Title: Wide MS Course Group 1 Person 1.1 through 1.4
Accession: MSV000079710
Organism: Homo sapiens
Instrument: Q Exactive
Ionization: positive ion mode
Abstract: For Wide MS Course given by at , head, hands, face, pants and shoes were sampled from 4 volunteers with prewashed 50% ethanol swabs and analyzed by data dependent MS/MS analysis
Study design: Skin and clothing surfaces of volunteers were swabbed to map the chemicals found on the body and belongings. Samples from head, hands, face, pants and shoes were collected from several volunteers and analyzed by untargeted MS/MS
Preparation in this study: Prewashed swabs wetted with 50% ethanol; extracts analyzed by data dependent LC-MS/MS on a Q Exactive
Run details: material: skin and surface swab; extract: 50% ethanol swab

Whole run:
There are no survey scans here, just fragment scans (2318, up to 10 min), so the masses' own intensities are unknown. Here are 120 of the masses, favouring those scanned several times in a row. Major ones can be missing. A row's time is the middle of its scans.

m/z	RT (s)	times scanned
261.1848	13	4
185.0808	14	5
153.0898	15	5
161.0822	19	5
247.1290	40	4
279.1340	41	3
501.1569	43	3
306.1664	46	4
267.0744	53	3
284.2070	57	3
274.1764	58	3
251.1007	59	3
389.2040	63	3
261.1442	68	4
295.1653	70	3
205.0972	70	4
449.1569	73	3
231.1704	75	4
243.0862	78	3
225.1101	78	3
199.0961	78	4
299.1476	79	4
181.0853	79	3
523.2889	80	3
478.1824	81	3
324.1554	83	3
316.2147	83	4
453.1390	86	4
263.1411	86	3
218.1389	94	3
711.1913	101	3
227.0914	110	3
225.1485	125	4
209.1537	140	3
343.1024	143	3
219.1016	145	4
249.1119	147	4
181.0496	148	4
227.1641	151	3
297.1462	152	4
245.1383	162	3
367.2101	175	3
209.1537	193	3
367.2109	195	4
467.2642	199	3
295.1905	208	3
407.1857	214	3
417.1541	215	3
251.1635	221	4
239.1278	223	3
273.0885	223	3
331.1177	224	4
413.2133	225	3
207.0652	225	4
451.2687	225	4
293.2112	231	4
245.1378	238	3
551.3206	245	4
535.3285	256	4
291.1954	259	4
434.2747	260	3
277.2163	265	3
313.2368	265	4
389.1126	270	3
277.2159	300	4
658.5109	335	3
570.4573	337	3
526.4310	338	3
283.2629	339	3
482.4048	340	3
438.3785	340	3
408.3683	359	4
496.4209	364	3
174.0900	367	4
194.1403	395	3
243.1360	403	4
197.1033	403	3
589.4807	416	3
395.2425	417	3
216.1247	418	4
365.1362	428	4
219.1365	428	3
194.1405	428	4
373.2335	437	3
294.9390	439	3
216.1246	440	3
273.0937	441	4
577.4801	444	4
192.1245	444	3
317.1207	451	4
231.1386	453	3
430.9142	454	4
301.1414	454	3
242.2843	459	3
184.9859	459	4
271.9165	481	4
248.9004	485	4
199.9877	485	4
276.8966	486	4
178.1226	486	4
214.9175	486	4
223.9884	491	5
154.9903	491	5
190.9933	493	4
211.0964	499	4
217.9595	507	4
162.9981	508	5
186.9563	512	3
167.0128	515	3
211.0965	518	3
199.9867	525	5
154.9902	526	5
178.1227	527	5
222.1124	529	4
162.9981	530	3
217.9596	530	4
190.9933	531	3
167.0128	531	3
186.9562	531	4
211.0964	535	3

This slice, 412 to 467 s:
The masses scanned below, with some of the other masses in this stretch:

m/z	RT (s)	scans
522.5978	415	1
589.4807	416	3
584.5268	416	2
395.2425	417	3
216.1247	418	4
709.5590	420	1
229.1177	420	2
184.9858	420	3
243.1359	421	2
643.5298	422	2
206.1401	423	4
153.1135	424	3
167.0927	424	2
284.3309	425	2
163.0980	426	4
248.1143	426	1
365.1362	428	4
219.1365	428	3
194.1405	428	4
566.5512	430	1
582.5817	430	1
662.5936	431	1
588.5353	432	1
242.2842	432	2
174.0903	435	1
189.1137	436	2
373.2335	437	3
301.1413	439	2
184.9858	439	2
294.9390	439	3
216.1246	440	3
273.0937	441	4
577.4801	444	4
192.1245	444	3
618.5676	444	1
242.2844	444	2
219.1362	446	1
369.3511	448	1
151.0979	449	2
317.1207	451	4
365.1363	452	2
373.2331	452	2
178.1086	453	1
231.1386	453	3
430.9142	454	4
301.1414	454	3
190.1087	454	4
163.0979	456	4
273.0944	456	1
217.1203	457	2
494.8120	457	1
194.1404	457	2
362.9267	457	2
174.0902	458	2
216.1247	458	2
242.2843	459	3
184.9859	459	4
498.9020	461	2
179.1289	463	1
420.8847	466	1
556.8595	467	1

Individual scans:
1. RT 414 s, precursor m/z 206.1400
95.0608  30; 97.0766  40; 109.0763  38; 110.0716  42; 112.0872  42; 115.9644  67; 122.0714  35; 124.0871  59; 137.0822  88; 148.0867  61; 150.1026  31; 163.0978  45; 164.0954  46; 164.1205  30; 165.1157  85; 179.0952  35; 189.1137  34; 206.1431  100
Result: Losses from the precursor: NH3 to 189.1137. Fragments with one fitting formula: 150.1026 C8H12N3+, 148.0867 C8H10N3+, 137.0822 C6H9N4+, 109.0763 C6H9N2+, 97.0766 C5H9N2+, 95.0608 C5H7N2+. No confident formula. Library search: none.

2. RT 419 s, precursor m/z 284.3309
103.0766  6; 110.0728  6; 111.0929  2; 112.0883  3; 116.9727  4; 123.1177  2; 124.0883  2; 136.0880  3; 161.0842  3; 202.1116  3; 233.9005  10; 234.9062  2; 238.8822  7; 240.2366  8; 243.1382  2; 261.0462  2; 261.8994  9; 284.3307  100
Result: No confident formula. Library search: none.

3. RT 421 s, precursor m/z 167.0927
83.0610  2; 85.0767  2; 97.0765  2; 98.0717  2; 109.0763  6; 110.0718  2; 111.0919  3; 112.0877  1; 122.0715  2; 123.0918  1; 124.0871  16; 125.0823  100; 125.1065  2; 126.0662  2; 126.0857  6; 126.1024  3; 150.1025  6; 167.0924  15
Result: C7H11N4O+; most likely C7H10N4O as [M+H]+. No structure assigned. Confidence 0.95. Likely class: Organonitrogen compounds.
Possible structures for C7H10N4O [M+H]+ (probability):
- 6% CC(=O)Nc1nc(C)nc(C)n1 (in silico)
- 5% CC(=O)Nc1nnc(C)c(C)n1 (in silico)
- 4% N-[6-(methylamino)pyrimidin-4-yl]acetamide, CNc1cc(NC(C)=O)ncn1
- 85% not listed
Peak formulas, by exact mass:
- 167.0924 C7H11N4O+ (precursor)
- 125.0823 C5H9N4+ (loss of C2H2O)
- 124.0871 C6H10N3+ (loss of HNCO)
- 109.0763 C6H9N2+ (loss of CH2N2O)

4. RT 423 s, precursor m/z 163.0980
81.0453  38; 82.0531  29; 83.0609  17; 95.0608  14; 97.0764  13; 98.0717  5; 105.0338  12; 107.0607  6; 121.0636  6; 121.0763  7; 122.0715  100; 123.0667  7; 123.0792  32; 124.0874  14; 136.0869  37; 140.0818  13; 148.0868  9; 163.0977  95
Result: Composition C8H11N4+; not identified further. Confidence 1.00.
Peak formulas, by exact mass:
- 163.0977 C8H11N4+ (precursor)
- 136.0869 C7H10N3+ (loss of HCN)
- 124.0874 C6H10N3+ (loss of C2HN)
- 123.0792 C6H9N3+•
- 123.0667 C5H7N4+ (loss of C3H4)
- 122.0715 C6H8N3+ (loss of C2H3N)
- 121.0763 C7H9N2+ (loss of CH2N2)
- 107.0607 C6H7N2+ (loss of C2H4N2)
- 98.0717 C4H8N3+ (loss of C4H3N)
- 97.0764 C5H9N2+ (loss of C3H2N2)
- 95.0608 C5H7N2+ (loss of C3H4N2)
- 83.0609 C4H7N2+ (loss of C4H4N2)
- 81.0453 C4H5N2+ (loss of C4H6N2)

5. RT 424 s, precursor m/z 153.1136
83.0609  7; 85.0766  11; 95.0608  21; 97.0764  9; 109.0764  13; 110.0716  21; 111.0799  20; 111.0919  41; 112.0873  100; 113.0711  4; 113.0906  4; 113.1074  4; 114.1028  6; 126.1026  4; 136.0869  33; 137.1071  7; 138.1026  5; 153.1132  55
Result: Composition C7H13N4+; not identified further. Confidence 1.00.
Peak formulas, by exact mass:
- 153.1132 C7H13N4+ (precursor)
- 136.0869 C7H10N3+ (loss of NH3)
- 114.1028 C5H12N3+ (loss of C2HN)
- 113.1074 C6H13N2+ (loss of CN2)
- 112.0873 C5H10N3+ (loss of C2H3N)
- 111.0919 C6H11N2+ (loss of CH2N2)
- 110.0716 C5H8N3+ (loss of C2H5N)
- 109.0764 C6H9N2+ (loss of CH4N2)
- 97.0764 C5H9N2+ (loss of C2H4N2)
- 95.0608 C5H7N2+ (loss of C2H6N2)
- 85.0766 C4H9N2+ (loss of C3H4N2)
- 83.0609 C4H7N2+ (loss of C3H6N2)

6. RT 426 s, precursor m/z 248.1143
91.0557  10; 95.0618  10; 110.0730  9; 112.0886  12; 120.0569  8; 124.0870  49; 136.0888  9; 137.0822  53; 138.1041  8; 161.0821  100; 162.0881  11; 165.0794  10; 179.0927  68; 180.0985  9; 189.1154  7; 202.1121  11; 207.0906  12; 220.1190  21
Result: Ion formula probably C11H14N5O2+. Confidence 0.61.
Peak formulas, by exact mass:
- 220.1190 C10H14N5O+ (loss of CO)
- 179.0927 C8H11N4O+ (loss of C3H3NO)
- 161.0821 C8H9N4+ (loss of C3H5NO2)
- 137.0822 C6H9N4+
- 124.0870 C6H10N3+

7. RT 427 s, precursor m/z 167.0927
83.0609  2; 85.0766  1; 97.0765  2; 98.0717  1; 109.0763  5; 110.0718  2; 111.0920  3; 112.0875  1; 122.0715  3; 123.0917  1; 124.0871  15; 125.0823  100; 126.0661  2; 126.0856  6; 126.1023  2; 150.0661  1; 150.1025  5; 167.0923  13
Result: C7H11N4O+; most likely C7H10N4O as [M+H]+. No structure assigned. Confidence 0.95. Likely class: Organonitrogen compounds.
Possible structures for C7H10N4O [M+H]+ (probability):
- 6% CC(=O)Nc1nc(C)nc(C)n1 (in silico)
- 5% CC(=O)Nc1nnc(C)c(C)n1 (in silico)
- 4% N-[6-(methylamino)pyrimidin-4-yl]acetamide, CNc1cc(NC(C)=O)ncn1
- 85% not listed
Peak formulas, by exact mass:
- 167.0923 C7H11N4O+ (precursor)
- 125.0823 C5H9N4+ (loss of C2H2O)
- 124.0871 C6H10N3+ (loss of HNCO)
- 109.0763 C6H9N2+ (loss of CH2N2O)

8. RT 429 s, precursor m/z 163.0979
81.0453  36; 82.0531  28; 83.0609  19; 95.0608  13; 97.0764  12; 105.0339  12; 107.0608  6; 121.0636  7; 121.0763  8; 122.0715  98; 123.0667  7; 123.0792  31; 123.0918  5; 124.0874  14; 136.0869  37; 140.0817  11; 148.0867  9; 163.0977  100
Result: Composition C8H11N4+; not identified further. Confidence 1.00.
Peak formulas, by exact mass:
- 163.0977 C8H11N4+ (precursor)
- 136.0869 C7H10N3+ (loss of HCN)
- 124.0874 C6H10N3+ (loss of C2HN)
- 123.0918 C7H11N2+ (loss of CN2)
- 123.0792 C6H9N3+•
- 123.0667 C5H7N4+ (loss of C3H4)
- 122.0715 C6H8N3+ (loss of C2H3N)
- 121.0763 C7H9N2+ (loss of CH2N2)
- 107.0608 C6H7N2+ (loss of C2H4N2)
- 97.0764 C5H9N2+ (loss of C3H2N2)
- 95.0608 C5H7N2+ (loss of C3H4N2)
- 83.0609 C4H7N2+ (loss of C4H4N2)
- 81.0453 C4H5N2+ (loss of C4H6N2)

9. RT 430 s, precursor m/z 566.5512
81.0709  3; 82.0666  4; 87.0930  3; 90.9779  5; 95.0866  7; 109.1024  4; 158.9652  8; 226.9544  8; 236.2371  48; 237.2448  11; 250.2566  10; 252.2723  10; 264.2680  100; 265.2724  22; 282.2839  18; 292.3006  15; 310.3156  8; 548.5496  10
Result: Formula candidates: C36H72NO3+ 0.47. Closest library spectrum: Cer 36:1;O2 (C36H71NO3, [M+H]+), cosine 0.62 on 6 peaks; too weak to name it.

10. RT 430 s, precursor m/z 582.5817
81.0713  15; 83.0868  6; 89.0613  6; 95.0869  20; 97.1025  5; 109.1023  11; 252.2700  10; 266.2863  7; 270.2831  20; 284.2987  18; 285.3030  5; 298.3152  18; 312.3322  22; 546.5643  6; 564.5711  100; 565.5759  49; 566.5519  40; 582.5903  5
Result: C37H76NO3+; most likely C37H75NO3 as [M+H]+. No structure assigned.

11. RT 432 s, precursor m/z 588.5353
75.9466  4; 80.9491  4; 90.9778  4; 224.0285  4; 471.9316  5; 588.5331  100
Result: Likely inorganic or metal-containing ion. Confidence 0.65.

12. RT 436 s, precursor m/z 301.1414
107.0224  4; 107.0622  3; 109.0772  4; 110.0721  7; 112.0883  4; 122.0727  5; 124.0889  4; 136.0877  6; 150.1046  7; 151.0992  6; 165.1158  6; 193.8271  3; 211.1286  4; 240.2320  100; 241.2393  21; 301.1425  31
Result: Composition C16H22NaO4+; not identified further. Another ion of the same compound would help confirm this. Much of the strong signal is not assigned to this ion.

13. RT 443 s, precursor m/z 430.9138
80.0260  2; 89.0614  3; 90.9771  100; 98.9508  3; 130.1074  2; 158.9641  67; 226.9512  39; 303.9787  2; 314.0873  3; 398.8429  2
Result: Likely salt cluster ion. Confidence 0.84.

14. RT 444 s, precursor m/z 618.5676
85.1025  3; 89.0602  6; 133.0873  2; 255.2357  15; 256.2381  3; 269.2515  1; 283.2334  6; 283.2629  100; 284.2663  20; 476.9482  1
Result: Fragments with one fitting formula: 89.0602 C4H9O2+. Formula candidates: C36H76NO6+ 0.55. Top candidate: [M+NH4]+ of C36H72O6. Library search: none.

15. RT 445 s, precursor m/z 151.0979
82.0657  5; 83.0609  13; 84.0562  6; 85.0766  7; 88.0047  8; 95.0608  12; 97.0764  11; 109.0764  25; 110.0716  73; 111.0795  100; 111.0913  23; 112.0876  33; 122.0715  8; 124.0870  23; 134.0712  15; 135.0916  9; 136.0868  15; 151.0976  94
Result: Composition C7H11N4+; not identified further. Confidence 0.99.
Peak formulas, by exact mass:
- 151.0976 C7H11N4+ (precursor)
- 134.0712 C7H8N3+ (loss of NH3)
- 124.0870 C6H10N3+ (loss of HCN)
- 122.0715 C6H8N3+ (loss of CH3N)
- 112.0876 C5H10N3+ (loss of C2HN)
- 111.0913 C6H11N2+ (loss of CN2)
- 110.0716 C5H8N3+ (loss of C2H3N)
- 109.0764 C6H9N2+ (loss of CH2N2)
- 97.0764 C5H9N2+ (loss of C2H2N2)
- 95.0608 C5H7N2+ (loss of C2H4N2)
- 85.0766 C4H9N2+ (loss of C3H2N2)
- 84.0562 C3H6N3+ (loss of C4H5N)
- 83.0609 C4H7N2+ (loss of C3H4N2)
- 82.0657 C5H8N+ (loss of C2H3N3)

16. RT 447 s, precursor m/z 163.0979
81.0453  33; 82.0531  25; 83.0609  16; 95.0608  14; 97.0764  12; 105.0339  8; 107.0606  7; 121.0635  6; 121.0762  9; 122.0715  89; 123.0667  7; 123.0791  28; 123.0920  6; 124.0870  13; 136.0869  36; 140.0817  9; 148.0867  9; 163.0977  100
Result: Composition C8H11N4+; not identified further. Confidence 1.00.
Peak formulas, by exact mass:
- 163.0977 C8H11N4+ (precursor)
- 136.0869 C7H10N3+ (loss of HCN)
- 124.0870 C6H10N3+ (loss of C2HN)
- 123.0920 C7H11N2+ (loss of CN2)
- 123.0791 C6H9N3+•
- 123.0667 C5H7N4+ (loss of C3H4)
- 122.0715 C6H8N3+ (loss of C2H3N)
- 121.0762 C7H9N2+ (loss of CH2N2)
- 107.0606 C6H7N2+ (loss of C2H4N2)
- 97.0764 C5H9N2+ (loss of C3H2N2)
- 95.0608 C5H7N2+ (loss of C3H4N2)
- 83.0609 C4H7N2+ (loss of C4H4N2)
- 81.0453 C4H5N2+ (loss of C4H6N2)

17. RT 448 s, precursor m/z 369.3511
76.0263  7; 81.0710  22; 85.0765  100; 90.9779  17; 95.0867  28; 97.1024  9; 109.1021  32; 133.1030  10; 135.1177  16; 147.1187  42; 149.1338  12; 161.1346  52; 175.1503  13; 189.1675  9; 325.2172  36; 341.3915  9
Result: Fragments with one fitting formula: 135.1177 C10H15+, 85.0765 C4H9N2+. No confident formula. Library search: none.

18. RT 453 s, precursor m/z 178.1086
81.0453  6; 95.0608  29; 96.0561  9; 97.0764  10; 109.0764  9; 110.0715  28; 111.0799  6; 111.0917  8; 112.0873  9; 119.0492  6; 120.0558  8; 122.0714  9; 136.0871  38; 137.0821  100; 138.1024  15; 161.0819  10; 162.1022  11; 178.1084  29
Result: Composition C8H12N5+; not identified further. Confidence 1.00.
Peak formulas, by exact mass:
- 178.1084 C8H12N5+ (precursor)
- 161.0819 C8H9N4+ (loss of NH3)
- 138.1024 C7H12N3+ (loss of CN2)
- 137.0821 C6H9N4+ (loss of C2H3N)
- 136.0871 C7H10N3+ (loss of CH2N2)
- 122.0714 C6H8N3+ (loss of C2H4N2)
- 120.0558 C6H6N3+ (loss of C2H6N2)
- 112.0873 C5H10N3+ (loss of C3H2N2)
- 111.0917 C6H11N2+ (loss of C2HN3)
- 110.0715 C5H8N3+ (loss of C3H4N2)
- 109.0764 C6H9N2+ (loss of C2H3N3)
- 97.0764 C5H9N2+ (loss of C3H3N3)
- 96.0561 C4H6N3+ (loss of C4H6N2)
- 95.0608 C5H7N2+ (loss of C3H5N3)
- 81.0453 C4H5N2+ (loss of C4H7N3)

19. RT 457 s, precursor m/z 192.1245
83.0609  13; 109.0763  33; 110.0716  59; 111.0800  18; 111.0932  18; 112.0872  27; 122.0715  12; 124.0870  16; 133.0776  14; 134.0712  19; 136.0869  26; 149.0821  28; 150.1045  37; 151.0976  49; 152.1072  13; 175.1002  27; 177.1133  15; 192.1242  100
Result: Composition C9H14N5+; not identified further. Confidence 0.96.
Peak formulas, by exact mass:
- 192.1242 C9H14N5+ (precursor)
- 151.0976 C7H11N4+ (loss of C2H3N)
- 149.0821 C7H9N4+ (loss of C2H5N)
- 136.0869 C7H10N3+ (loss of C2H4N2)
- 134.0712 C7H8N3+ (loss of C2H6N2)
- 124.0870 C6H10N3+ (loss of C3H4N2)
- 122.0715 C6H8N3+ (loss of C3H6N2)
- 112.0872 C5H10N3+ (loss of C4H4N2)
- 110.0716 C5H8N3+ (loss of C4H6N2)
- 109.0763 C6H9N2+ (loss of C3H5N3)
- 83.0609 C4H7N2+

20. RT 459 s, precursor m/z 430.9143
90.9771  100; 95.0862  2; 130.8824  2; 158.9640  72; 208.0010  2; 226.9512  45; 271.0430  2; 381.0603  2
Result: Likely salt cluster ion. Confidence 0.84.

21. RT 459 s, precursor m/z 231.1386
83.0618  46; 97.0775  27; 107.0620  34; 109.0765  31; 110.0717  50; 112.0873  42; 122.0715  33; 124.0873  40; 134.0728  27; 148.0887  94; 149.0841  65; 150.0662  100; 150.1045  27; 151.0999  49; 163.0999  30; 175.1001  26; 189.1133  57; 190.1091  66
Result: Fragments with one fitting formula: 109.0765 C6H9N2+. No confident formula. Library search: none.

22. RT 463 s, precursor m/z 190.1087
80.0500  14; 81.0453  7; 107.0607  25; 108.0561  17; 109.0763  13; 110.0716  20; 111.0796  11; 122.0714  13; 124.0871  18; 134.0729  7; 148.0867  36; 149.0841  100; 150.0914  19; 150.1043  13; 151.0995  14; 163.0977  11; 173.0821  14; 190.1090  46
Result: Composition C9H12N5+; not identified further. Confidence 0.97.
Peak formulas, by exact mass:
- 190.1090 C9H12N5+ (precursor)
- 173.0821 C9H9N4+ (loss of NH3)
- 163.0977 C8H11N4+ (loss of HCN)
- 148.0867 C8H10N3+ (loss of CH2N2)
- 124.0871 C6H10N3+ (loss of C3H2N2)
- 122.0714 C6H8N3+ (loss of C3H4N2)
- 110.0716 C5H8N3+ (loss of C4H4N2)
- 109.0763 C6H9N2+ (loss of C3H3N3)
- 108.0561 C5H6N3+ (loss of C4H6N2)
- 107.0607 C6H7N2+ (loss of C3H5N3)
- 81.0453 C4H5N2+
- 80.0500 C5H6N+

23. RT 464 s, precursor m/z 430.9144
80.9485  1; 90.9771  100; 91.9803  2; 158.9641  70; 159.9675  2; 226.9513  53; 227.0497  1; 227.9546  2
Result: Likely salt cluster ion. Confidence 0.84.

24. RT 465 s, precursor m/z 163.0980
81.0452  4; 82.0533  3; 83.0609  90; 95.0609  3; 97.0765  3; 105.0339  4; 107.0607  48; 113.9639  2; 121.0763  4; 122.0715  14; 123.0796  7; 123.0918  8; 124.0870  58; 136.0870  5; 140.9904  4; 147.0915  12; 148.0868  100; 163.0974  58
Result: Composition C8H11N4+; not identified further. Confidence 0.97.
Peak formulas, by exact mass:
- 163.0974 C8H11N4+ (precursor)
- 136.0870 C7H10N3+ (loss of HCN)
- 124.0870 C6H10N3+ (loss of C2HN)
- 123.0918 C7H11N2+ (loss of CN2)
- 122.0715 C6H8N3+ (loss of C2H3N)
- 107.0607 C6H7N2+ (loss of C2H4N2)
- 83.0609 C4H7N2+ (loss of C4H4N2)
- 81.0452 C4H5N2+ (loss of C4H6N2)

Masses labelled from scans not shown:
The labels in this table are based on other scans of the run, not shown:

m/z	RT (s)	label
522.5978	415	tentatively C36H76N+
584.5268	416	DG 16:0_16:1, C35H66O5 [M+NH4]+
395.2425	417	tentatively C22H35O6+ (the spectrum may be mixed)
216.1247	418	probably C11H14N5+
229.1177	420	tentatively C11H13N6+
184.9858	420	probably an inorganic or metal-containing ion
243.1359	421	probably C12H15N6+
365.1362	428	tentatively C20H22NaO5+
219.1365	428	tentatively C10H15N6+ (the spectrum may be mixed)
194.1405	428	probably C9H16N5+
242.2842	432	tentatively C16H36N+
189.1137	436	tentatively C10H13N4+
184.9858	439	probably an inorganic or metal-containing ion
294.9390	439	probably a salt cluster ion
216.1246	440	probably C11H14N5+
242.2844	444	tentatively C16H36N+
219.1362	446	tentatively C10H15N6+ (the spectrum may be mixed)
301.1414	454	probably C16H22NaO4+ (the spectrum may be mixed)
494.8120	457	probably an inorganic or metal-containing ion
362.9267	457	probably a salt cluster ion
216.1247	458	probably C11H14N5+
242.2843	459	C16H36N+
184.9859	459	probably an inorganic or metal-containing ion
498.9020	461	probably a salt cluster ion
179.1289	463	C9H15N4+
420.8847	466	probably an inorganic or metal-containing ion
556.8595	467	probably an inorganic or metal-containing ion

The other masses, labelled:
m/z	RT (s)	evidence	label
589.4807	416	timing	probably [M+Na]+ of the molecule that gives 584.5268 (DG 16:0_16:1)
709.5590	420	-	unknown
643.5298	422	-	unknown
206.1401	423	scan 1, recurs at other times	unknown (perhaps background, or a peak's tail)
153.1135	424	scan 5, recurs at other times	C7H13N4+ (perhaps background, or a peak's tail)
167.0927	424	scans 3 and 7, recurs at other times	probably C7H10N4O [M+H]+ (perhaps background, or a peak's tail)
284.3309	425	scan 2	unknown
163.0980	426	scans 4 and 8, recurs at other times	C8H11N4+ (perhaps background, or a peak's tail)
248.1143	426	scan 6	tentatively C11H14N5O2+
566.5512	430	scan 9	unknown
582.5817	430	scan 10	probably C37H75NO3 [M+H]+
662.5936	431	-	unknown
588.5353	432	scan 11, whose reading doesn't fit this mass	unknown
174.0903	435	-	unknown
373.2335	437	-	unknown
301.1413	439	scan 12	probably C16H22NaO4+ (the spectrum may be mixed)
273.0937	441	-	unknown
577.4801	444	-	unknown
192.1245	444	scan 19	C9H14N5+
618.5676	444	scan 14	unknown
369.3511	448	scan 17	unknown
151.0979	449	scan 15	C7H11N4+
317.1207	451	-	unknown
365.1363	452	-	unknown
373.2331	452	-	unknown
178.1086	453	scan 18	C8H12N5+
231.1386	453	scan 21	unknown
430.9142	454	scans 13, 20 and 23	probably a salt cluster ion
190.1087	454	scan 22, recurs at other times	C9H12N5+ (perhaps background, or a peak's tail)
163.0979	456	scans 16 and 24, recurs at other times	C8H11N4+ (perhaps background, or a peak's tail)
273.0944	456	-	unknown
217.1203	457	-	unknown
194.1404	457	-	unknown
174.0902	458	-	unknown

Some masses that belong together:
- At 416 s, 2 masses probably come from one molecule, DG 16:0_16:1 (C35H66O5): 584.5268 [M+NH4]+ and 589.4807 [M+Na]+.